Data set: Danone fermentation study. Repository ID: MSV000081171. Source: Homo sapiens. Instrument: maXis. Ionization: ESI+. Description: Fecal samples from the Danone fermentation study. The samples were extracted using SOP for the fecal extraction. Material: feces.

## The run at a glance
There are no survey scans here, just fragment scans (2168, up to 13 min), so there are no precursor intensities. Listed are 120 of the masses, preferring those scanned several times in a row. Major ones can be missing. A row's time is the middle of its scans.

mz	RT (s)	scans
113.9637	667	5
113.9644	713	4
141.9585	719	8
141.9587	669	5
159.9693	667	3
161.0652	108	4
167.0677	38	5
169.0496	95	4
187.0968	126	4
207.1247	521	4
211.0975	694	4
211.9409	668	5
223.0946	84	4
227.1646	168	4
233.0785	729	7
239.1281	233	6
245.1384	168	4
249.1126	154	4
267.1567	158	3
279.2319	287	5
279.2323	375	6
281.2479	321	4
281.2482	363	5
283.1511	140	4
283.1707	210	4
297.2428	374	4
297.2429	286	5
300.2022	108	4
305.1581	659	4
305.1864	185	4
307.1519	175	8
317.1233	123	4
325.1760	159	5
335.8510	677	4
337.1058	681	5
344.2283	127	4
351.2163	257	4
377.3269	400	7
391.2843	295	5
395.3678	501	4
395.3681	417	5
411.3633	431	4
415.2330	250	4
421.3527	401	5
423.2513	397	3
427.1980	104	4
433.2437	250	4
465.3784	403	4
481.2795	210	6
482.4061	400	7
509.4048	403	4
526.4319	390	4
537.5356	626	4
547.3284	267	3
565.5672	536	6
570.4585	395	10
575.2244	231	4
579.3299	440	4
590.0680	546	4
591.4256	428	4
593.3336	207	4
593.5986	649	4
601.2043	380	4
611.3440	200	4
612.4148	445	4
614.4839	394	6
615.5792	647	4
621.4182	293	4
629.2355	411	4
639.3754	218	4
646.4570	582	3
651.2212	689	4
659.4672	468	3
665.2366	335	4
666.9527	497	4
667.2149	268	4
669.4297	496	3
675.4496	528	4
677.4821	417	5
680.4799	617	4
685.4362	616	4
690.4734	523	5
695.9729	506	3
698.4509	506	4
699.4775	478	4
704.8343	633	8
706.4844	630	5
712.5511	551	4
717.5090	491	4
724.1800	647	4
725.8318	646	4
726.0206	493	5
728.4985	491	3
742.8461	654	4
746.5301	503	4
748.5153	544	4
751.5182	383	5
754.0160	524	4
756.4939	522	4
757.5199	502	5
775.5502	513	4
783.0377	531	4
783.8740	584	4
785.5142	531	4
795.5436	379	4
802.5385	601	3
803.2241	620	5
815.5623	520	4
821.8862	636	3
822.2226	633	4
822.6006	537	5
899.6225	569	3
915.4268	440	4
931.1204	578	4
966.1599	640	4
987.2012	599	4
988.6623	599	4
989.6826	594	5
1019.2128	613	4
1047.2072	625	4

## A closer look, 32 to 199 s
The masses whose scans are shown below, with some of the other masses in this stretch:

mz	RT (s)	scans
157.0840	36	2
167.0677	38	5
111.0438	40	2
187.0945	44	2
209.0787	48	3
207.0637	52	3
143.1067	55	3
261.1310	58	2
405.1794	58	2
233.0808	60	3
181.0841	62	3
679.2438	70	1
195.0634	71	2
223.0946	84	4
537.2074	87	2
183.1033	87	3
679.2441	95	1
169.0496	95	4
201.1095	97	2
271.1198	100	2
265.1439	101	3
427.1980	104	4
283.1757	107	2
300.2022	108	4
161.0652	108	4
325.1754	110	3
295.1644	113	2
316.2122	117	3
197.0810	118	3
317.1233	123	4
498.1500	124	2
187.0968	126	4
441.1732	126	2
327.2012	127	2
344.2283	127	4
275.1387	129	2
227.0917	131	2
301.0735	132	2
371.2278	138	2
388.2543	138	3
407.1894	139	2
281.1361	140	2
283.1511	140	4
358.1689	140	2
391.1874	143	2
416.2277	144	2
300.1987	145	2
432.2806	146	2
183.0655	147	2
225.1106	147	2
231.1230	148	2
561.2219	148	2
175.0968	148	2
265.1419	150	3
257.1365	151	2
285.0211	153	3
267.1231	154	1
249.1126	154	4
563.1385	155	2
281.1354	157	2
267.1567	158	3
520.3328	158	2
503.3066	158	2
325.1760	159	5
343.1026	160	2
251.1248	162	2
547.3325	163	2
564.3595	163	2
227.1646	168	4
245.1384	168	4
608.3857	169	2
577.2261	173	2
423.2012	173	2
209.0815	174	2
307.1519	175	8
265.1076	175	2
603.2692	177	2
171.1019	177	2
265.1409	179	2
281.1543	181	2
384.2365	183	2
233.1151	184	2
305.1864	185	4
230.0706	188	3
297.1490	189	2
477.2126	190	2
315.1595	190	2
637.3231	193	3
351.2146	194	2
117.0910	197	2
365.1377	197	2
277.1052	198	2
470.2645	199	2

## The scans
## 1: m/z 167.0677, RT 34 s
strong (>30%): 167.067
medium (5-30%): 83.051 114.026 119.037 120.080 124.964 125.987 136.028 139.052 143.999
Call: Likely inorganic or metal-containing ion. This scan alone may not settle the call. Confidence 0.75.

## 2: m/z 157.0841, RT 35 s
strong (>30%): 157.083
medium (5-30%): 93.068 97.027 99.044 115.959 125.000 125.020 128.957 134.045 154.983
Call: Best ion formula, uncertain: C6H14NaO3+. This spectrum alone may not be enough to confirm it.

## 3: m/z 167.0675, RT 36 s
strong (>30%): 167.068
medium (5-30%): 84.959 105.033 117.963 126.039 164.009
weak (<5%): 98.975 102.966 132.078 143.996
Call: Likely inorganic or metal-containing ion. This scan alone may not settle the call. Confidence 0.75.

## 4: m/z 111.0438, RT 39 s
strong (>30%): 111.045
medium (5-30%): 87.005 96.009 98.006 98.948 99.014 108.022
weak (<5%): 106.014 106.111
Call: Best ion formula, uncertain: C6H7O2+. This scan alone may not settle the call.

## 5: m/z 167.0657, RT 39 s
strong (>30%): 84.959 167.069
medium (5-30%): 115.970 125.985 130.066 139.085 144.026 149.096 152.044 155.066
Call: No annotation.

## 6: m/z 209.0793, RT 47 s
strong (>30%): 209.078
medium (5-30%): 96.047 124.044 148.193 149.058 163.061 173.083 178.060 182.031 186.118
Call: Best ion formula, uncertain: C9H14NaO4+. This scan alone may not settle the call.

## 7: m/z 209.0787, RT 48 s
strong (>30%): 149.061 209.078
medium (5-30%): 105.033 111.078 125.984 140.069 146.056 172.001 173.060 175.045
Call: Best ion formula, uncertain: C9H14NaO4+. This scan alone may not settle the call.

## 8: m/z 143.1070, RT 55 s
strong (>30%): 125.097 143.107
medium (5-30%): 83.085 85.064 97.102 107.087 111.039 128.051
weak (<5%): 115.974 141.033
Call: C8H15O2+; most likely C8H14O2 as [M+H]+. No structure assigned. This scan alone may not settle the call. Confidence 0.74.
Peaks: 143.107 C8H15O2+ precursor; 125.097 C8H13O+ (loss of H2O); 97.102 C7H13+ (loss of CH2O2); 85.064 C5H9O+ (loss of C3H6O); 83.085 C6H11+ (loss of C2H4O2)

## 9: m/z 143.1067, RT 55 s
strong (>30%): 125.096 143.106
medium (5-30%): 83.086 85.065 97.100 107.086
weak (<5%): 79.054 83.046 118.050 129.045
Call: C8H15O2+; most likely C8H14O2 as [M+H]+. No structure assigned. This scan alone may not settle the call. Confidence 0.74.
Peaks: 143.106 C8H15O2+ precursor; 125.096 C8H13O+ (loss of H2O); 97.100 C7H13+ (loss of CH2O2); 85.065 C5H9O+ (loss of C3H6O); 83.086 C6H11+ (loss of C2H4O2); 79.054 C6H7+

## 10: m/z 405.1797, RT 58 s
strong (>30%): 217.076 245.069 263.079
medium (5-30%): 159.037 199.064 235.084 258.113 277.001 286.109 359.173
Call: Best ion formula, uncertain: C24H25N2O4+. This scan alone may not settle the call. Confidence 0.75.
Peaks: 286.109 C19H14N2O+•; 258.113 C15H16NO3+; 245.069 C13H11NO4+•; 235.084 C12H13NO4+•; 217.076 C15H9N2+

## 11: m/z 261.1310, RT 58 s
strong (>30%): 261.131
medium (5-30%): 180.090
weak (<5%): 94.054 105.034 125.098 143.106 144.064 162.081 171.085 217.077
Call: Best ion formula, uncertain: C10H22NaO6+. Another ion of the same compound would help confirm this.

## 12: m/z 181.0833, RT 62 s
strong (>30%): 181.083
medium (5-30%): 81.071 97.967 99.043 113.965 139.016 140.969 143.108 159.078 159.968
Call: Likely inorganic or metal-containing ion. This scan alone may not settle the call. Confidence 0.78.

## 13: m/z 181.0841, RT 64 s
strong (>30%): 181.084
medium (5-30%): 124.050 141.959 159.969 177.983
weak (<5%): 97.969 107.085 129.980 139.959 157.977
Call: Likely inorganic or metal-containing ion. Confidence 0.80.

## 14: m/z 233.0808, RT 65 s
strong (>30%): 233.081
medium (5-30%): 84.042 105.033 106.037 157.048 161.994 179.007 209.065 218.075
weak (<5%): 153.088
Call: Best ion formula, uncertain: C13H13O4+.

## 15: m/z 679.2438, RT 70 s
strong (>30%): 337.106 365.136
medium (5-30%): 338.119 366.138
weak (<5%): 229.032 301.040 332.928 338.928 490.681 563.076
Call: Best ion formula, uncertain: C35H35N8O5S+. This scan alone may not settle the call. Confidence 0.68.
Candidates for C35H34N8O5S [M+H]+, with the chance of each: [C-]#[N+]C(=Cc1cc2c(s1)-c1ccc(N(C)CCOC(=O)NCc3ccc(COc4nc(N)nc5nc[nH]c45)cc3)cc1C2(C)C)C(=O)OC: 10%; COC(=O)C(C#N)=Cc1cc2c(s1)-c1ccc(N(C)CCOC(=O)NCc3ccc(COc4nc(N)nc5nc[nH]c45)cc3)cc1C2(C)C: 4%; none of these: 86%

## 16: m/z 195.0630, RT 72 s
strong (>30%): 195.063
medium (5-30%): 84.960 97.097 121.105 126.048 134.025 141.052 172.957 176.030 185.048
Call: Best ion formula, uncertain: C8H12NaO4+. This scan alone may not settle the call.

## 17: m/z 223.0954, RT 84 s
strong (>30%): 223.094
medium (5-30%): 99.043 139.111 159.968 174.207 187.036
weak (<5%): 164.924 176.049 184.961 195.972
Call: Best ion formula, uncertain: C10H16NaO4+. This scan alone may not settle the call.

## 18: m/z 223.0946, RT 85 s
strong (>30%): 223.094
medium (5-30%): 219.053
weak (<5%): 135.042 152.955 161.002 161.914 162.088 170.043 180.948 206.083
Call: Best ion formula, uncertain: C10H16NaO4+. This scan alone may not settle the call.

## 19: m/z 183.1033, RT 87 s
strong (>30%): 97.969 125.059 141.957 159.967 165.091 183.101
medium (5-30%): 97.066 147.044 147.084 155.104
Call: Likely inorganic or metal-containing ion. This scan alone may not settle the call. Confidence 0.78.

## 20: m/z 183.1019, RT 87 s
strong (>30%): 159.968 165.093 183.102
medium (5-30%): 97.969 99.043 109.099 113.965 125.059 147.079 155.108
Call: Ion formula C10H15O3+; adduct and structure open. This scan alone may not settle the call.

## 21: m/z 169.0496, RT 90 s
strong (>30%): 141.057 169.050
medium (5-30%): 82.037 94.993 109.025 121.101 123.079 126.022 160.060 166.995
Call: Best ion formula, uncertain: C8H9O4+.

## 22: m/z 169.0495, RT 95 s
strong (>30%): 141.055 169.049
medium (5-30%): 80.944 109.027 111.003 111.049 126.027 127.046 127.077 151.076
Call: C8H9O4+; most likely C8H8O4 as [M+H]+. No structure assigned.

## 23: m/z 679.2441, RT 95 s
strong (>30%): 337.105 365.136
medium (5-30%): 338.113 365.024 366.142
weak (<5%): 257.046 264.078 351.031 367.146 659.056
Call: Best ion formula, uncertain: C35H35N8O5S+. This scan alone may not settle the call. Confidence 0.70.
Candidates for C35H34N8O5S [M+H]+, with the chance of each: [C-]#[N+]C(=Cc1cc2c(s1)-c1ccc(N(C)CCOC(=O)NCc3ccc(COc4nc(N)nc5nc[nH]c45)cc3)cc1C2(C)C)C(=O)OC: 19%; COC(=O)C(C#N)=Cc1cc2c(s1)-c1ccc(N(C)CCOC(=O)NCc3ccc(COc4nc(N)nc5nc[nH]c45)cc3)cc1C2(C)C: 7%; none of these: 74%

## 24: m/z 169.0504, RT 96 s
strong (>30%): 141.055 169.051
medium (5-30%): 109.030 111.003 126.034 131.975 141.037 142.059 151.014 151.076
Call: Ion formula C8H9O4+; adduct and structure open. This scan alone may not settle the call.

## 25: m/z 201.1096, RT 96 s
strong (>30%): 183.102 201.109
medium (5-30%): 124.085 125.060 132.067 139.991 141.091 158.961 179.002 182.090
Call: Best ion formula, uncertain: C6H13N6O2+. Another ion of the same compound would help confirm this.

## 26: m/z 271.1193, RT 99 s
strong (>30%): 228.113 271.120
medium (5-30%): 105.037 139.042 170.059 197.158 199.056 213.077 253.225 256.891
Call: Best ion formula, uncertain: C14H15N4O2+.

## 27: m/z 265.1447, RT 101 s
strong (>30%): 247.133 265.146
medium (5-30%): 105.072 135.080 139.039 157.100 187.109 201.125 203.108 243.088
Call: Mass differences fit H2O to 247.133. By mass alone: 139.039 C7H7O3+.

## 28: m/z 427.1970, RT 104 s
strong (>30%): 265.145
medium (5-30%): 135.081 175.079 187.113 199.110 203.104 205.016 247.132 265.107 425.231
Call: Ion formula C21H31O9+; adduct and structure open.

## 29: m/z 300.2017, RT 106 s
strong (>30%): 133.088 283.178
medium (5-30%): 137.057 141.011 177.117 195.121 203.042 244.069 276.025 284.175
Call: Best ion formula, uncertain: C12H30NO7+. This scan alone may not settle the call.

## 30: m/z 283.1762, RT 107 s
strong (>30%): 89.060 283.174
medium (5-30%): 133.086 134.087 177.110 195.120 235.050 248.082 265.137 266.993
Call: Ion formula C12H27O7+; adduct and structure open. This scan alone may not settle the call.

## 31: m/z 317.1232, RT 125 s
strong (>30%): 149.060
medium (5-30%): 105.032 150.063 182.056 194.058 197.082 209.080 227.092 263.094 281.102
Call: Ion formula C14H21O8+; adduct and structure open. May be an in-source fragment. Confidence 0.94.
Peaks: 281.102 C14H17O6+ (loss of 2 H2O); 227.092 C11H15O5+ (loss of C3H6O3); 209.080 C11H13O4+; 197.082 C10H13O4+; 149.060 C9H9O2+; 105.032 C7H5O+

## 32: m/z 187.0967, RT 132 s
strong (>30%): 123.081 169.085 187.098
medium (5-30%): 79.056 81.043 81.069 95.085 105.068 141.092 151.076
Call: C9H15O4+; most likely C9H14O4 as [M+H]+. No structure assigned. Confidence 0.94.
Candidates for C9H14O4 [M+H]+, with the chance of each: 3-(7-oxooxepan-2-yl)propanoic acid, O=C(O)CCC1CCCCC(=O)O1: 6%; none of these: 94%
Peaks: 187.098 C9H15O4+ precursor; 169.085 C9H13O3+ (loss of H2O); 151.076 C9H11O2+ (loss of 2 H2O); 123.081 C8H11O+ (loss of CH2O2 + H2O); 95.085 C7H11+ (loss of C2H4O4)

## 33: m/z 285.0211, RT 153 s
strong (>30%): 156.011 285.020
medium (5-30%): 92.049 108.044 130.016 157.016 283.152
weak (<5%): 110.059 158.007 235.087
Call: [M+H]+ of Sulfachloropyridazine (C10H9ClN4O2S); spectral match. c1cc(S(=O)(=O)Nc2ccc(Cl)nn2)ccc1N Alternative with the same formula: Sulfaclozine (Nc1ccc(S(=O)(=O)Nc2cncc(Cl)n2)cc1).
Peaks: 285.020 C10H10ClN4O2S+ precursor; 156.011 C6H6NO2S+; 108.044 C6H6NO+; 92.049 C6H6N+

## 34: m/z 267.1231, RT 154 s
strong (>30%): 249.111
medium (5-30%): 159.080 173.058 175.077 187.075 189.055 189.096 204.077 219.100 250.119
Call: C14H19O5+; most likely C14H18O5 as [M+H]+. No structure assigned. Confidence 0.92.
Peaks: 250.119 C14H18O4+•; 249.111 C14H17O4+ (loss of H2O); 189.055 C11H9O3+; 187.075 C12H11O2+; 159.080 C11H11O+

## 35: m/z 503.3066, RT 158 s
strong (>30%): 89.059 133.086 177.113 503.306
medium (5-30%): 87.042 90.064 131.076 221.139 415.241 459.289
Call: Best structure, with high confidence: undecaethylene glycol, OCCOCCOCCOCCOCCOCCOCCOCCOCCOCCOCCO (C22H46O12, [M+H]+). Confidence 0.93. Class: Organooxygen compounds.
Candidates for C22H46O12 [M+H]+, with the chance of each: undecaethylene glycol, OCCOCCOCCOCCOCCOCCOCCOCCOCCOCCOCCO: 93%; none of these: 7%
Peaks: 503.306 C22H47O12+ precursor; 221.139 C10H21O5+; 177.113 C8H17O4+; 133.086 C6H13O3+; 89.059 C4H9O2+

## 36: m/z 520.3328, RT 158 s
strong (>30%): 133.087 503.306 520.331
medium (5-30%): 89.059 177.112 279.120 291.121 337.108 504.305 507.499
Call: Comes out with scan 35, and the two masses fit one molecule, C22H46O12, as [M+H]+ there and [M+NH4]+ here. Best structure, with high confidence: undecaethylene glycol, OCCOCCOCCOCCOCCOCCOCCOCCOCCOCCOCCO (C22H46O12, [M+NH4]+). Confidence 1.00. Class: Organooxygen compounds.
Candidates for C22H46O12 [M+NH4]+, with the chance of each: undecaethylene glycol, OCCOCCOCCOCCOCCOCCOCCOCCOCCOCCOCCO: 100%; none of these: 0%
Peaks: 520.331 C22H50NO12+ precursor; 503.306 C22H47O12+ (loss of NH3); 177.112 C8H17O4+

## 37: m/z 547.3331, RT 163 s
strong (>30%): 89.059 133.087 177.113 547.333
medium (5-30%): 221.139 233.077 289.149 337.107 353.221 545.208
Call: Likely dodecaethylene glycol, OCCOCCOCCOCCOCCOCCOCCOCCOCCOCCOCCOCCO (C24H50O13, [M+H]+). This scan alone may not settle the call. Confidence 0.76.
Candidates for C24H50O13 [M+H]+, with the chance of each: dodecaethylene glycol, OCCOCCOCCOCCOCCOCCOCCOCCOCCOCCOCCOCCO: 76%; OCCOCCOCCOCCOCCOCCCCOCCOCCOCCOCCOCCOO: 7%; COC(COCCOCCOCCOCCOCCOCCOCCOCCOCCOCCO)OC: 3%; none of these: 14%
Peaks: 547.333 C24H51O13+ precursor; 177.113 C8H17O4+; 133.087 C6H13O3+; 89.059 C4H9O2+

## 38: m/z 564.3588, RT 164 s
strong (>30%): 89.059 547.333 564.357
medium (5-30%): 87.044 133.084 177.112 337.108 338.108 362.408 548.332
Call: Comes out with scan 37, and together they fit one molecule, C24H50O13, as [M+H]+ there and [M+NH4]+ here. Best structure, with high confidence: dodecaethylene glycol, OCCOCCOCCOCCOCCOCCOCCOCCOCCOCCOCCOCCO (C24H50O13, [M+NH4]+). Confidence 0.93.
Candidates for C24H50O13 [M+NH4]+, with the chance of each: dodecaethylene glycol, OCCOCCOCCOCCOCCOCCOCCOCCOCCOCCOCCOCCO: 93%; none of these: 7%
Peaks: 564.357 C24H54NO13+ precursor; 547.333 C24H51O13+ (loss of NH3); 177.112 C8H17O4+; 89.059 C4H9O2+; 87.044 C4H7O2+

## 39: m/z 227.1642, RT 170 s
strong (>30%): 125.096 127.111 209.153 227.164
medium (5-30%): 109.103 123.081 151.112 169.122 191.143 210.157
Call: C13H23O3+; most likely C13H22O3 as [M+H]+. No structure assigned. Confidence 0.86.
Candidates for C13H22O3 [M+H]+, with the chance of each: 6,6-dimethyl-2,5,10-undecanetrione, CC(=O)CCCC(C)(C)C(=O)CCC(C)=O: 19%; none of these: 81%
Peaks: 227.164 C13H23O3+ precursor; 209.153 C13H21O2+ (loss of H2O); 191.143 C13H19O+ (loss of 2 H2O); 169.122 C10H17O2+ (loss of C3H6O); 151.112 C10H15O+ (loss of C3H8O2); 127.111 C8H15O+; 125.096 C8H13O+; 123.081 C8H11O+

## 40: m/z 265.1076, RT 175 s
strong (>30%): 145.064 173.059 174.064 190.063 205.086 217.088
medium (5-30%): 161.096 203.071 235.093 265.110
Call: Ion formula C14H17O5+; adduct and structure open. Confidence 1.00.
Candidates for C14H16O5 [M+H]+, with the chance of each: COC(=O)C=CC=Cc1cc(OC)c(O)c(OC)c1: 13%; none of these: 87%
Peaks: 265.110 C14H17O5+ precursor; 205.086 C12H13O3+ (loss of C2H4O2); 203.071 C12H11O3+ (loss of C2H6O2); 190.063 C11H10O3+•; 173.059 C11H9O2+ (loss of C3H8O3); 161.096 C11H13O+; 145.064 C10H9O+

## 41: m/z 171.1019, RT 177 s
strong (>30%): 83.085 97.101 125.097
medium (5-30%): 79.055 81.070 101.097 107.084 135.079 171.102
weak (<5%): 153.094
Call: Ion formula C9H15O3+; adduct and structure open. Confidence 1.00.
Peaks: 171.102 C9H15O3+ precursor; 125.097 C8H13O+ (loss of CH2O2); 97.101 C7H13+ (loss of C2H2O3); 83.085 C6H11+ (loss of C3H4O3); 81.070 C6H9+ (loss of C3H6O3); 79.055 C6H7+ (loss of C3H8O3)

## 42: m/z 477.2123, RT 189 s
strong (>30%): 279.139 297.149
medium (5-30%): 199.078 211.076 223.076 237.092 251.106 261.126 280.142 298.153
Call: C25H33O9+; most likely C25H32O9 as [M+H]+. No structure assigned. Confidence 0.97.
Peaks: 297.149 C19H21O3+; 279.139 C19H19O2+; 261.126 C19H17O+; 251.106 C17H15O2+; 223.076 C15H11O2+

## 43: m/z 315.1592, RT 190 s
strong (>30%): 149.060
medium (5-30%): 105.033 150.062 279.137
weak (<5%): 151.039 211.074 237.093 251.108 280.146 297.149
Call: C19H23O4+; most likely C19H22O4 as [M+H]+. No structure assigned. Confidence 0.97. Class: Benzene and substituted derivatives.
Peaks: 279.137 C19H19O2+ (loss of 2 H2O); 149.060 C9H9O2+; 105.033 C7H5O+

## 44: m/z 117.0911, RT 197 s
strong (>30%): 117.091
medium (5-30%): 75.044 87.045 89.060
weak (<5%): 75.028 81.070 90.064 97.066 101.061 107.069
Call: C6H13O2+; most likely C6H12O2 as [M+H]+. No structure assigned. Confidence 0.98. Class: Fatty Acyls.
Candidates for C6H12O2 [M+H]+, with the chance of each: hexanoate, CCCCCC(=O)O: 37%; 4-Methylvaleric acid, CC(C)CCC(=O)O: 7%; 2-Methylvaleric Acid, CCCC(C)C(=O)O: 4%; 2,2-dimethylbutyric acid, CCC(C)(C)C(=O)O: 3%; 2-ethylbutyric acid, CCC(CC)C(=O)O: 3%; none of these: 46%
Peaks: 117.091 C6H13O2+ precursor; 89.060 C4H9O2+ (loss of C2H4); 87.045 C4H7O2+ (loss of C2H6); 81.070 C6H9+ (loss of 2 H2O); 75.044 C3H7O2+ (loss of C3H6)

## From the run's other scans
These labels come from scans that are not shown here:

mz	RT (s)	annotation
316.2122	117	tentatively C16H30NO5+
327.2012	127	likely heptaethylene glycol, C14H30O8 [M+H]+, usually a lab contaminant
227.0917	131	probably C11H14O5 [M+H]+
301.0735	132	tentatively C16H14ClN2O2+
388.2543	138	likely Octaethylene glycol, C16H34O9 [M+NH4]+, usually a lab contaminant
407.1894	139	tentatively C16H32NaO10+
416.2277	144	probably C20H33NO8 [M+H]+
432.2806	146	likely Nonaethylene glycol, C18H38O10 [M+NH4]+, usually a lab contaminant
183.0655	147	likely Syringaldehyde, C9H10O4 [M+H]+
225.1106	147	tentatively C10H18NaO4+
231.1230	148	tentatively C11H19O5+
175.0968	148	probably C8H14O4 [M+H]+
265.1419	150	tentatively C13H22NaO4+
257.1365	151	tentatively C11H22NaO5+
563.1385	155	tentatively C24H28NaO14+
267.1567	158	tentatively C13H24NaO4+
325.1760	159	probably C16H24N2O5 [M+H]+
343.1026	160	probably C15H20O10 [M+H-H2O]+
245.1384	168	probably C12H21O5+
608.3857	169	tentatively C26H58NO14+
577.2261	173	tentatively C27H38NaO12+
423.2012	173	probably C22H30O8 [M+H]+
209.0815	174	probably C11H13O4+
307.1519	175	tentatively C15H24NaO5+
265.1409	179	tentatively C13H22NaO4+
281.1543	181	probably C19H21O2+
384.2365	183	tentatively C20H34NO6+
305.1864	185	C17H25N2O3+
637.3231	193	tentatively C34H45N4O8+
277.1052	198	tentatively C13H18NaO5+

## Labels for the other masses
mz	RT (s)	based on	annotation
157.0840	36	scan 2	tentatively C6H14NaO3+
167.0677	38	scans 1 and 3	probably an inorganic or metal-containing ion
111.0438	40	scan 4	tentatively C6H7O2+
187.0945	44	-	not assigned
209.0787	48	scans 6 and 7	tentatively C9H14NaO4+
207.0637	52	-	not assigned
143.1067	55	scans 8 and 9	probably C8H14O2 [M+H]+
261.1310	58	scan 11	tentatively C10H22NaO6+
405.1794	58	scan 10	tentatively C24H25N2O4+
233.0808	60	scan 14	tentatively C13H13O4+
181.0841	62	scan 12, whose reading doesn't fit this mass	not assigned
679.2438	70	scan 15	tentatively C35H35N8O5S+
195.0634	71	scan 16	tentatively C8H12NaO4+
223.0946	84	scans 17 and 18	tentatively C10H16NaO4+
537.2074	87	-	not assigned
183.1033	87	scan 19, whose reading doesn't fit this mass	not assigned
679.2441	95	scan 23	tentatively C35H35N8O5S+
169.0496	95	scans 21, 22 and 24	probably C8H8O4 [M+H]+
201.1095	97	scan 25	tentatively C6H13N6O2+
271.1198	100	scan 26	tentatively C14H15N4O2+
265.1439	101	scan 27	not assigned
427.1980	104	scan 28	probably C21H31O9+
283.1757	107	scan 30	probably C12H27O7+, in a PEG-type series, so probably a contaminant
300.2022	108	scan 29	tentatively C12H30NO7+
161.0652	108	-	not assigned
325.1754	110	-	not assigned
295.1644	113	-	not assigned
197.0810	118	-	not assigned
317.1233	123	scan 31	probably C14H21O8+
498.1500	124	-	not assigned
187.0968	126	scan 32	probably C9H14O4 [M+H]+
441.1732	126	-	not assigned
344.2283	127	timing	probably [M+NH4]+ of the molecule that gives 327.2012 (likely heptaethylene glycol), usually a lab contaminant
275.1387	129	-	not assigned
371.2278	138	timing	probably [M+H]+ of the molecule that gives 388.2543 (likely Octaethylene glycol), usually a lab contaminant
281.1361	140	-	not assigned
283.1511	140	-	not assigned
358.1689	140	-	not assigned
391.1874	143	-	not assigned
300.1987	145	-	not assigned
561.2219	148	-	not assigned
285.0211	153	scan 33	putatively Sulfachloropyridazine or an isomer, C10H9ClN4O2S [M+H]+, often an added standard
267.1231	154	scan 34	probably C14H18O5 [M+H]+
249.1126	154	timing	probably [M+H-H2O]+ of the molecule that gives 267.1231 (C14H18O5)
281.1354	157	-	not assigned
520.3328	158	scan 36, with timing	probably [M+NH4]+ of the molecule that gives 503.3066 (undecaethylene glycol), usually a lab contaminant
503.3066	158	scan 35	undecaethylene glycol, C22H46O12 [M+H]+, usually a lab contaminant
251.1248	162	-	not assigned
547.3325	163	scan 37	likely dodecaethylene glycol, C24H50O13 [M+H]+, usually a lab contaminant
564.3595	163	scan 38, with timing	probably [M+NH4]+ of the molecule that gives 547.3325 (likely dodecaethylene glycol), usually a lab contaminant
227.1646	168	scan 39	probably C13H22O3 [M+H]+
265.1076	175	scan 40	C14H17O5+
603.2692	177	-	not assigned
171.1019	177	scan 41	C9H15O3+
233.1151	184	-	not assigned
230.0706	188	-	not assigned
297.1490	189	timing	probably [M+H-H2O]+ of the molecule that gives 315.1595 (C19H22O4)
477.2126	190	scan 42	probably C25H32O9 [M+H]+
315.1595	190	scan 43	probably C19H22O4 [M+H]+
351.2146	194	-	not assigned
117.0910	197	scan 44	probably C6H12O2 [M+H]+
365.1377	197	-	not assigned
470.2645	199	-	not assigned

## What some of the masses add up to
- At 127 s, 2 masses probably come from one molecule, likely heptaethylene glycol (C14H30O8), usually a lab contaminant: 327.2012 [M+H]+ and 344.2283 [M+NH4]+.
- At 138 s, 2 masses probably come from one molecule, likely Octaethylene glycol (C16H34O9), usually a lab contaminant: 388.2543 [M+NH4]+ and 371.2278 [M+H]+.
- At 154 s, 2 masses probably come from one molecule, C14H18O5: 267.1231 [M+H]+ and 249.1126 [M+H-H2O]+.
- At 158 s, 2 masses probably come from one molecule, undecaethylene glycol (C22H46O12), usually a lab contaminant: 503.3066 [M+H]+ and 520.3328 [M+NH4]+.
- At 163 s, 2 masses probably come from one molecule, likely dodecaethylene glycol (C24H50O13), usually a lab contaminant: 547.3325 [M+H]+ and 564.3595 [M+NH4]+.
- At 190 s, 2 masses probably come from one molecule, C19H22O4: 315.1595 [M+H]+ and 297.1490 [M+H-H2O]+.